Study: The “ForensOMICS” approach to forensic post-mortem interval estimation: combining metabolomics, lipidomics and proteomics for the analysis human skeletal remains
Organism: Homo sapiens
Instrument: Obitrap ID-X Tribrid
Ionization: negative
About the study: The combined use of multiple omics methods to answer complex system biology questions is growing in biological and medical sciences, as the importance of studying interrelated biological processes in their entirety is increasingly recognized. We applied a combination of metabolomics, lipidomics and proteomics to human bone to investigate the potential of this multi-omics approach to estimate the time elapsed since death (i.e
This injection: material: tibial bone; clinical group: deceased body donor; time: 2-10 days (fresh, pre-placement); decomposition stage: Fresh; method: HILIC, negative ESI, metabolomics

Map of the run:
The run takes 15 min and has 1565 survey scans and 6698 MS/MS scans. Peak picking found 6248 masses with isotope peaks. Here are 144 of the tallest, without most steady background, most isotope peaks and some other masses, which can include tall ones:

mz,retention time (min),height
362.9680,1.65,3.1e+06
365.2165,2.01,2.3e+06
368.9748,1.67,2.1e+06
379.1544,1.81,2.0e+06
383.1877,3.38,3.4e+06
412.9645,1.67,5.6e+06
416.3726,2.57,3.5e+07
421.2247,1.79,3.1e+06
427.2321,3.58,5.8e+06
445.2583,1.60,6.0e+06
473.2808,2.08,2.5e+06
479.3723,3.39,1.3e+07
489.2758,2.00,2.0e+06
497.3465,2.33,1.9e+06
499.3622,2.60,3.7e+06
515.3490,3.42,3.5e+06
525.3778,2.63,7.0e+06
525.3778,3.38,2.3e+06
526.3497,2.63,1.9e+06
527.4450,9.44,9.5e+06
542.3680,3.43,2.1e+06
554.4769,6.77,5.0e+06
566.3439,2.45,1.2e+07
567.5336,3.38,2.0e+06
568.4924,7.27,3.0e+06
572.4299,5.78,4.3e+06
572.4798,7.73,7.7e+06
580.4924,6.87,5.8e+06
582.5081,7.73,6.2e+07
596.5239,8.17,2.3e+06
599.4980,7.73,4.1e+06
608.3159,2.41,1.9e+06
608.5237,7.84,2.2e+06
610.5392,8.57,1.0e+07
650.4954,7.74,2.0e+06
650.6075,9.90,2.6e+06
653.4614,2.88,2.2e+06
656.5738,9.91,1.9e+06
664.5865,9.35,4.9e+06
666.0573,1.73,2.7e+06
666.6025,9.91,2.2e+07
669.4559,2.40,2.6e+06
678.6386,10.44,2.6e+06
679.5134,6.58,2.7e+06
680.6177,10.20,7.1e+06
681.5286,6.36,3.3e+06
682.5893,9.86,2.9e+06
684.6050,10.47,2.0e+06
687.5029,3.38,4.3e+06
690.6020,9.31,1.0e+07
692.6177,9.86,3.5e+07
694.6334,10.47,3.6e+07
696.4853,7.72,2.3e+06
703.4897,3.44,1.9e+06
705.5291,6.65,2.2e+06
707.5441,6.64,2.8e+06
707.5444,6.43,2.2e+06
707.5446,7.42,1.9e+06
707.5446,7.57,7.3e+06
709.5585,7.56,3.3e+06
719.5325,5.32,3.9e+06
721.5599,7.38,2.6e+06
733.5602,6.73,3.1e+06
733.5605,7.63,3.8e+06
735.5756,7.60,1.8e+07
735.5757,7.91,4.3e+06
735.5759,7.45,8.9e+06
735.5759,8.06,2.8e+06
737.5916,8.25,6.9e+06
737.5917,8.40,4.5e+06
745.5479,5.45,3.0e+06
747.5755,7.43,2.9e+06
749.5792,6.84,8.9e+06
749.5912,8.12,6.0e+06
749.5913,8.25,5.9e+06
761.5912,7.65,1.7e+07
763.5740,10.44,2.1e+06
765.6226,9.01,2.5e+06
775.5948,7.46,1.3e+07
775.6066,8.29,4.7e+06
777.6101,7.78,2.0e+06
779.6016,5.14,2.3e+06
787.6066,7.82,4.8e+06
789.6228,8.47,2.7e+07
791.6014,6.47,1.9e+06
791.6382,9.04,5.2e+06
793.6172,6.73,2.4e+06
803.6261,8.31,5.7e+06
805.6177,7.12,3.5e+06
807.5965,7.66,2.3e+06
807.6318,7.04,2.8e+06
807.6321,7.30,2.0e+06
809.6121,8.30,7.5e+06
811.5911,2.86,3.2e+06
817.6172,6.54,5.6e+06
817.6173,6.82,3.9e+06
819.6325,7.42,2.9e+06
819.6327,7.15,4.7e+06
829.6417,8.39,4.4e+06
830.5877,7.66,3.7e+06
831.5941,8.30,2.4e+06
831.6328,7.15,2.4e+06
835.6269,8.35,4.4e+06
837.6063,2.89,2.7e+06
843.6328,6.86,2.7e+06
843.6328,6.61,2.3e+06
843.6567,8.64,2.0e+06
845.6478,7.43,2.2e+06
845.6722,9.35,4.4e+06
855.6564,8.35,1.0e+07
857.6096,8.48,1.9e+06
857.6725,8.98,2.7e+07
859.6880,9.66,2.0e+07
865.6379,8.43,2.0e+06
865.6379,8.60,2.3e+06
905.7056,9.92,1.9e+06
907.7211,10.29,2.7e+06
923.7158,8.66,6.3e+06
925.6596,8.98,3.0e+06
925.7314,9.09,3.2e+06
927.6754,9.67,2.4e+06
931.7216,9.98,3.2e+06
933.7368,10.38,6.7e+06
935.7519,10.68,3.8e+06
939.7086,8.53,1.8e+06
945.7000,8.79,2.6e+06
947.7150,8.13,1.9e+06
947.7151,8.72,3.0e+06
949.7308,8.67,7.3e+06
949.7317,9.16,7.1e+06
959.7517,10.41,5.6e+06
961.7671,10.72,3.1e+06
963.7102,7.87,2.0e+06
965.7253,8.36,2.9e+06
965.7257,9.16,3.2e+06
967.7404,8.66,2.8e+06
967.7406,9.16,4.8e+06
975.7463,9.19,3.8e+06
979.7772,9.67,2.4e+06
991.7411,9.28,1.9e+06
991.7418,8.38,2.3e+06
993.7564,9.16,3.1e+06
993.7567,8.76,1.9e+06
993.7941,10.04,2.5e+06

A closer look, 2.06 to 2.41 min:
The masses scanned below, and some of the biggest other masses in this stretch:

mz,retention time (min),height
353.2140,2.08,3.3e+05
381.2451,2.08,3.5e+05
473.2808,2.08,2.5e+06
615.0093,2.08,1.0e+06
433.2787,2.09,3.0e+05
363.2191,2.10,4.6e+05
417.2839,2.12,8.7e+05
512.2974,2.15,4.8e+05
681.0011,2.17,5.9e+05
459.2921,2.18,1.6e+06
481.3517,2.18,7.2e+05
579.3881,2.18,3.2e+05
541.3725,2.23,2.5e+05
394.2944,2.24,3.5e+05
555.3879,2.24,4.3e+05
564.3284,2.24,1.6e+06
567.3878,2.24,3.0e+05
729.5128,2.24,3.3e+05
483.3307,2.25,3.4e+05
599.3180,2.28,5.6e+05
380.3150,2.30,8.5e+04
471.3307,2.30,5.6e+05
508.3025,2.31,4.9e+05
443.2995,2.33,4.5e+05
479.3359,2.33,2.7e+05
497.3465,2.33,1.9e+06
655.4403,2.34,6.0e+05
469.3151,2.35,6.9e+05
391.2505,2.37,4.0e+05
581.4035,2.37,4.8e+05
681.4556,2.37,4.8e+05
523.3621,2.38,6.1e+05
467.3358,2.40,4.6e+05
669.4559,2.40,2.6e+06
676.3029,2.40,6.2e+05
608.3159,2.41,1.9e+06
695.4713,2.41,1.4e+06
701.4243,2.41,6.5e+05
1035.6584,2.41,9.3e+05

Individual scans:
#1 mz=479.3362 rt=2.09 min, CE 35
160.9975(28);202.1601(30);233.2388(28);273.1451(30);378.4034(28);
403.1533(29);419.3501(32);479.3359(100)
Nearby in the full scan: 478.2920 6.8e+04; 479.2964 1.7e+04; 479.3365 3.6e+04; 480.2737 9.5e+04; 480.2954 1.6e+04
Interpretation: Best ion formula, uncertain: C28H47O6-.

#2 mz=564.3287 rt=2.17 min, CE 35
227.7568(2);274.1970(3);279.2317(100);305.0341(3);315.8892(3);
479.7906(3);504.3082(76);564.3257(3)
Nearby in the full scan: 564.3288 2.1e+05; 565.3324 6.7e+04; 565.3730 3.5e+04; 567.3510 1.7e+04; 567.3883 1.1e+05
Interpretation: [M+HCOO]- of LPC 18:2, C26H50NO7P (rule-based lipid annotation). Double-bond position and branching are not determined.
Assigned peaks:
  279.2317 C18H31O2-
  504.3082 C25H47NO7P-
  564.3257 C27H51NO9P- (precursor)

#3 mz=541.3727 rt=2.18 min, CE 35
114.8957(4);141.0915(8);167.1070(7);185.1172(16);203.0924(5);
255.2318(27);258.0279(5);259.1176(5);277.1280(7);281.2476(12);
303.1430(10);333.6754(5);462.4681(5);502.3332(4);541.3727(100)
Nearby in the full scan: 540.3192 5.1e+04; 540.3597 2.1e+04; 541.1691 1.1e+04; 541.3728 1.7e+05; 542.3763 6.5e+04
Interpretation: Ion formula C30H53O8-; adduct and structure open. (p = 0.99).
Assigned peaks:
  141.0915 C8H13O2-
  167.1070 C10H15O2-
  185.1172 C10H17O3-
  255.2318 C16H31O2-
  259.1176 C12H19O6-
  277.1280 C12H21O7-
  281.2476 C18H33O2-
  303.1430 C14H23O7-
  541.3727 C30H53O8- (precursor)

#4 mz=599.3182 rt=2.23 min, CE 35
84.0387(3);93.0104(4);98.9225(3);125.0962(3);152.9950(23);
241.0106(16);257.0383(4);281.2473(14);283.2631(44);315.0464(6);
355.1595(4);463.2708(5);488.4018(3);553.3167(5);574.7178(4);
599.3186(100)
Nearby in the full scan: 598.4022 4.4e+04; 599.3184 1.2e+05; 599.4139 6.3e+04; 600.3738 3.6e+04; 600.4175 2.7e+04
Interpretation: LPI 18:0, C27H53O12P, [M-H]-; lysophosphatidylinositol by its class-specific fragments.
Assigned peaks:
  125.0962 C8H13O-
  152.9950 C3H6O5P-
  241.0106 C6H10O8P-
  281.2473 C18H33O2-
  283.2631 C18H35O2-
  315.0464 C9H16O10P-
  599.3186 C27H52O12P- (precursor)

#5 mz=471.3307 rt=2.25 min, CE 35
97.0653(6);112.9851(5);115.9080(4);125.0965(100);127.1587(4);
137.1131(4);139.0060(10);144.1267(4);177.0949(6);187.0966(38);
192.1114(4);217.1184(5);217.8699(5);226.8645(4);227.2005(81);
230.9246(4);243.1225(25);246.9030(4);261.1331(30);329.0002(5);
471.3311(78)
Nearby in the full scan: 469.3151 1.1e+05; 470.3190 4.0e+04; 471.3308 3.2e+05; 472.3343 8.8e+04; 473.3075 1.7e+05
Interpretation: Ion formula C26H47O7-; adduct and structure open. (p = 0.99). Class: Glycerolipids.
Assigned peaks:
  97.0653 C6H9O-
  125.0965 C8H13O-
  187.0966 C9H15O4-
  227.2005 C14H27O2-
  243.1225 C12H19O5-
  261.1331 C12H21O6-
  471.3311 C26H47O7- (precursor)

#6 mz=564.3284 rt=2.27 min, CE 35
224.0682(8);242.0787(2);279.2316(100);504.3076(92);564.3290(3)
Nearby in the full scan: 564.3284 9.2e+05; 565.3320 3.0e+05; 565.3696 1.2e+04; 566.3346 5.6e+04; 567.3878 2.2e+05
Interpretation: LPC 18:2, C26H50NO7P, [M+HCOO]-; lysophosphatidylcholine by its class-specific fragments. Double-bond position and branching are not determined.
Assigned peaks:
  224.0682 C7H15NO5P-
  279.2316 C18H31O2-
  504.3076 C25H47NO7P-
  564.3290 C27H51NO9P- (precursor)

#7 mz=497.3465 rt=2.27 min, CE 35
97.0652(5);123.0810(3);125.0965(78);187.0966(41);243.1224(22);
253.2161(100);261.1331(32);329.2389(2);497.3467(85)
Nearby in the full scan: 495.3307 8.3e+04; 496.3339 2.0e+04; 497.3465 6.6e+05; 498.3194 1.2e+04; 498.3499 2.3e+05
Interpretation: Ion formula C28H49O7-; adduct and structure open. (p = 0.99). Class: Glycerolipids.
Assigned peaks:
  97.0652 C6H9O-
  125.0965 C8H13O-
  187.0966 C9H15O4-
  243.1224 C12H19O5-
  253.2161 C16H29O2-
  261.1331 C12H21O6-
  497.3467 C28H49O7- (precursor)

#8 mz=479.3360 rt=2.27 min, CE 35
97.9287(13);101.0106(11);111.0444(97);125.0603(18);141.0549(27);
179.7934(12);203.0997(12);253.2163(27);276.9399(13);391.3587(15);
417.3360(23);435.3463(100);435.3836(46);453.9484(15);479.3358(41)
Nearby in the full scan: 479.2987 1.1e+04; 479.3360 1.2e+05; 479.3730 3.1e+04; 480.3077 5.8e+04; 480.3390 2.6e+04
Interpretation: Ion formula C28H47O6-; adduct and structure open. (p = 1.00).
Assigned peaks:
  111.0444 C6H7O2-
  125.0603 C7H9O2-
  141.0549 C7H9O3-
  253.2163 C16H29O2-
  417.3360 C27H45O3-
  435.3463 C27H47O4-
  479.3358 C28H47O6- (precursor)

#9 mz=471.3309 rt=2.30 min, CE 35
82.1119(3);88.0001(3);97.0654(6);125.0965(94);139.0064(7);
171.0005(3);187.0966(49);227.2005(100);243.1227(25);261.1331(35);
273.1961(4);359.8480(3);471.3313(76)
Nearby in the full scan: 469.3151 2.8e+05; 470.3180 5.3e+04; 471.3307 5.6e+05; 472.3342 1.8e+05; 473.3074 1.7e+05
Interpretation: Ion formula C26H47O7-; adduct and structure open. (p = 0.99). Class: Glycerolipids.
Assigned peaks:
  97.0654 C6H9O-
  125.0965 C8H13O-
  187.0966 C9H15O4-
  227.2005 C14H27O2-
  243.1227 C12H19O5-
  261.1331 C12H21O6-
  471.3313 C26H47O7- (precursor)

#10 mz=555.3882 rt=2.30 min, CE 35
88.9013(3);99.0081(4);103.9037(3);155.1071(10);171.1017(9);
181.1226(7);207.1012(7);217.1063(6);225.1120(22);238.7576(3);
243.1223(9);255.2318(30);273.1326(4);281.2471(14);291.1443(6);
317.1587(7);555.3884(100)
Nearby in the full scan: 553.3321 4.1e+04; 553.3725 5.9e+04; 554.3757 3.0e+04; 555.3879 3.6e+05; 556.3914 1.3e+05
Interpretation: Ion formula C31H55O8-; adduct and structure open. (p = 0.99).
Assigned peaks:
  99.0081 C4H3O3-
  155.1071 C9H15O2-
  171.1017 C9H15O3-
  181.1226 C11H17O2-
  207.1012 C12H15O3-
  217.1063 C10H17O5-
  225.1120 C12H17O4-
  243.1223 C12H19O5-
  255.2318 C16H31O2-
  273.1326 C13H21O6-
  281.2471 C18H33O2-
  291.1443 C13H23O7-
  317.1587 C15H25O7-
  555.3884 C31H55O8- (precursor)

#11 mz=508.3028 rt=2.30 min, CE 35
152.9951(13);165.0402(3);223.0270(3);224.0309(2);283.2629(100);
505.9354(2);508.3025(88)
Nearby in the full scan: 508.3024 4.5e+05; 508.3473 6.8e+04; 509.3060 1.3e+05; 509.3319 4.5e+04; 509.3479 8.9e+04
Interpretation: Likely formula C24H48NO8P ([M-H]-, ion C24H47NO8P-). (p = 0.97).
Candidates for C24H48NO8P [M-H]-, with the chance of each:
  CCCCCCCCCCCCCCCCCC(=O)OCC(O)COP(=O)(O)OCCNC=O (in silico), p=20%
  CCCCCCCCCCCCCCCCCC(=O)OCC(COP(=O)(O)OCCN)OC=O, p=4%
  not listed, p=76%
Assigned peaks:
  152.9951 C3H6O5P-
  283.2629 C18H35O2-
  508.3025 C24H47NO8P- (precursor)

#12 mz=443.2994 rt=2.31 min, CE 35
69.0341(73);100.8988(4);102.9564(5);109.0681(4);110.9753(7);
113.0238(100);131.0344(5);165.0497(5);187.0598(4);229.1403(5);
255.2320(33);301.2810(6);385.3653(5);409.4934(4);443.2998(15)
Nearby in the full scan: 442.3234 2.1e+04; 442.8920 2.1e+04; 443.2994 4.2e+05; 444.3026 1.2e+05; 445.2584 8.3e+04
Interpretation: Best ion formula, uncertain: C24H43O7-.
Assigned peaks:
  69.0341 C4H5O-
  113.0238 C5H5O3-
  131.0344 C5H7O4-
  187.0598 C8H11O5-
  255.2320 C16H31O2-
  443.2998 C24H43O7- (precursor)

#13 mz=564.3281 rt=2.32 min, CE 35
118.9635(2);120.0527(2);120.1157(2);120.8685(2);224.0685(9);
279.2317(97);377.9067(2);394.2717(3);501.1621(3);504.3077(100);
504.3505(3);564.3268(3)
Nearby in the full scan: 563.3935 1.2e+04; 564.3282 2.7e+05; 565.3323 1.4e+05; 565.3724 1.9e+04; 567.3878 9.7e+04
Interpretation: Level 3: LPC 18:2 | C26H50NO7P | [M+HCOO]-. The chain is known only by its carbons and double bonds.
Assigned peaks:
  224.0685 C7H15NO5P-
  279.2317 C18H31O2-
  504.3077 C25H47NO7P-
  564.3268 C27H51NO9P- (precursor)

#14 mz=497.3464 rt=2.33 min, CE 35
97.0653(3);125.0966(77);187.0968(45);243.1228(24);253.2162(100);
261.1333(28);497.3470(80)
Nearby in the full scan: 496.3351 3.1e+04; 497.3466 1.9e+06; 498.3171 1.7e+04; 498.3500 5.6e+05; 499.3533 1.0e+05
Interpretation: Ion formula C28H49O7-; adduct and structure open. (p = 0.99). Class: Glycerolipids.
Assigned peaks:
  125.0966 C8H13O-
  187.0968 C9H15O4-
  243.1228 C12H19O5-
  253.2162 C16H29O2-
  261.1333 C12H21O6-
  497.3470 C28H49O7- (precursor)

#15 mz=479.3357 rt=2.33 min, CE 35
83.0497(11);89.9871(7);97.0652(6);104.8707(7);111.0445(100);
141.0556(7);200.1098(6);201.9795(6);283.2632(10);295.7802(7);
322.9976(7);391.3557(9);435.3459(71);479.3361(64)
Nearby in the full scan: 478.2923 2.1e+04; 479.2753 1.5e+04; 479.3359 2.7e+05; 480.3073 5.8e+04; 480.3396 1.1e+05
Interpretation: Ion formula C28H47O6-; adduct and structure open. (p = 1.00).
Assigned peaks:
  83.0497 C5H7O-
  97.0652 C6H9O-
  111.0445 C6H7O2-
  141.0556 C7H9O3-
  283.2632 C18H35O2-
  391.3557 C26H47O2-
  435.3459 C27H47O4-
  479.3361 C28H47O6- (precursor)

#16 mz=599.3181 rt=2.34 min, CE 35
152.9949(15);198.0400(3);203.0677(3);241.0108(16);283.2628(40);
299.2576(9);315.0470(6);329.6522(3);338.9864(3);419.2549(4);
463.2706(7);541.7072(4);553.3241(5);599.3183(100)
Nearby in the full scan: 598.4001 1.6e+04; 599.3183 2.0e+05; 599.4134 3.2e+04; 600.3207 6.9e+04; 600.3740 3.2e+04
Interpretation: Level 3: LPI 18:0 | C27H53O12P | [M-H]-.
Assigned peaks:
  152.9949 C3H6O5P-
  203.0677 C5H16O6P-
  241.0108 C6H10O8P-
  283.2628 C18H35O2-
  299.2576 C18H35O3-
  315.0470 C9H16O10P-
  419.2549 C21H40O6P-
  599.3183 C27H52O12P- (precursor)

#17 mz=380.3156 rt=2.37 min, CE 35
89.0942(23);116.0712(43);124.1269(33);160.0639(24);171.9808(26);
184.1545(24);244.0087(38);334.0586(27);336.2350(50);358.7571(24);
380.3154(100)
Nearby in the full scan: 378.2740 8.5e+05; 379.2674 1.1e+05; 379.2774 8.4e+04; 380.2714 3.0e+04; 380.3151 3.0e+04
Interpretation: Best ion formula, uncertain: C23H42NO3-. A better scan would help confirm this. Some main peaks are unassigned, so the spectrum may be mixed.

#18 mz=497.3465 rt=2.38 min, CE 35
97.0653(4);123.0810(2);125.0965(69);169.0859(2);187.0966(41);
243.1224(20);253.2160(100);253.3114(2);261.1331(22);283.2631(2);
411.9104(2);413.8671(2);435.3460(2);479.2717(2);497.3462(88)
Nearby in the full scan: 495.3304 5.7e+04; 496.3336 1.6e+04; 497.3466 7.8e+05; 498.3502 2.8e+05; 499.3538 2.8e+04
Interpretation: Ion formula C28H49O7-; adduct and structure open. (p = 0.99).
Assigned peaks:
  125.0965 C8H13O-
  187.0966 C9H15O4-
  243.1224 C12H19O5-
  253.2160 C16H29O2-
  261.1331 C12H21O6-
  497.3462 C28H49O7- (precursor)

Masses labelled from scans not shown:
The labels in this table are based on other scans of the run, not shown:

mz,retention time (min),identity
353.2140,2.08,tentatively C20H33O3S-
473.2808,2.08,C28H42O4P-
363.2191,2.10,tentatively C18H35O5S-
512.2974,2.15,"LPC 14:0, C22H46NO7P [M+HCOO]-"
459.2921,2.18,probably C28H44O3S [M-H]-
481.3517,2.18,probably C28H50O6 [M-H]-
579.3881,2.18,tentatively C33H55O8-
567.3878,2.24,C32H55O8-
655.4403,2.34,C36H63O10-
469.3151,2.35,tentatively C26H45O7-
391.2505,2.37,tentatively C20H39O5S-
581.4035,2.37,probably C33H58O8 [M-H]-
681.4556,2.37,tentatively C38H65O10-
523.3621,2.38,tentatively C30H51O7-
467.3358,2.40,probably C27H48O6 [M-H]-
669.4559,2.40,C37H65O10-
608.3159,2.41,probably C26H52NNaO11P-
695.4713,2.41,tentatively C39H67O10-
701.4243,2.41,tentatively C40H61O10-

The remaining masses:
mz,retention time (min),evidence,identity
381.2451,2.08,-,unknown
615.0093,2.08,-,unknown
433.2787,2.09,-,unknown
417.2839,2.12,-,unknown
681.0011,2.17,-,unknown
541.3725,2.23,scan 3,C30H53O8-
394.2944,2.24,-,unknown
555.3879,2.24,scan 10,C31H55O8-
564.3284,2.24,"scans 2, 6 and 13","LPC 18:2, C26H50NO7P [M+HCOO]-"
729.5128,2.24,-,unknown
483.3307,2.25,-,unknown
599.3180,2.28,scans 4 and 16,"LPI 18:0, C27H53O12P [M-H]-"
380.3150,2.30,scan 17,tentatively C23H42NO3- (the spectrum may be mixed)
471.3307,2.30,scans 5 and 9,C26H47O7-
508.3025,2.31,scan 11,probably C24H48NO8P [M-H]-
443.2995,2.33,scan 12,tentatively C24H43O7-
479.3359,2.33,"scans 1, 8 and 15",tentatively C28H47O6-
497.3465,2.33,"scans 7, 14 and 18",C28H49O7-
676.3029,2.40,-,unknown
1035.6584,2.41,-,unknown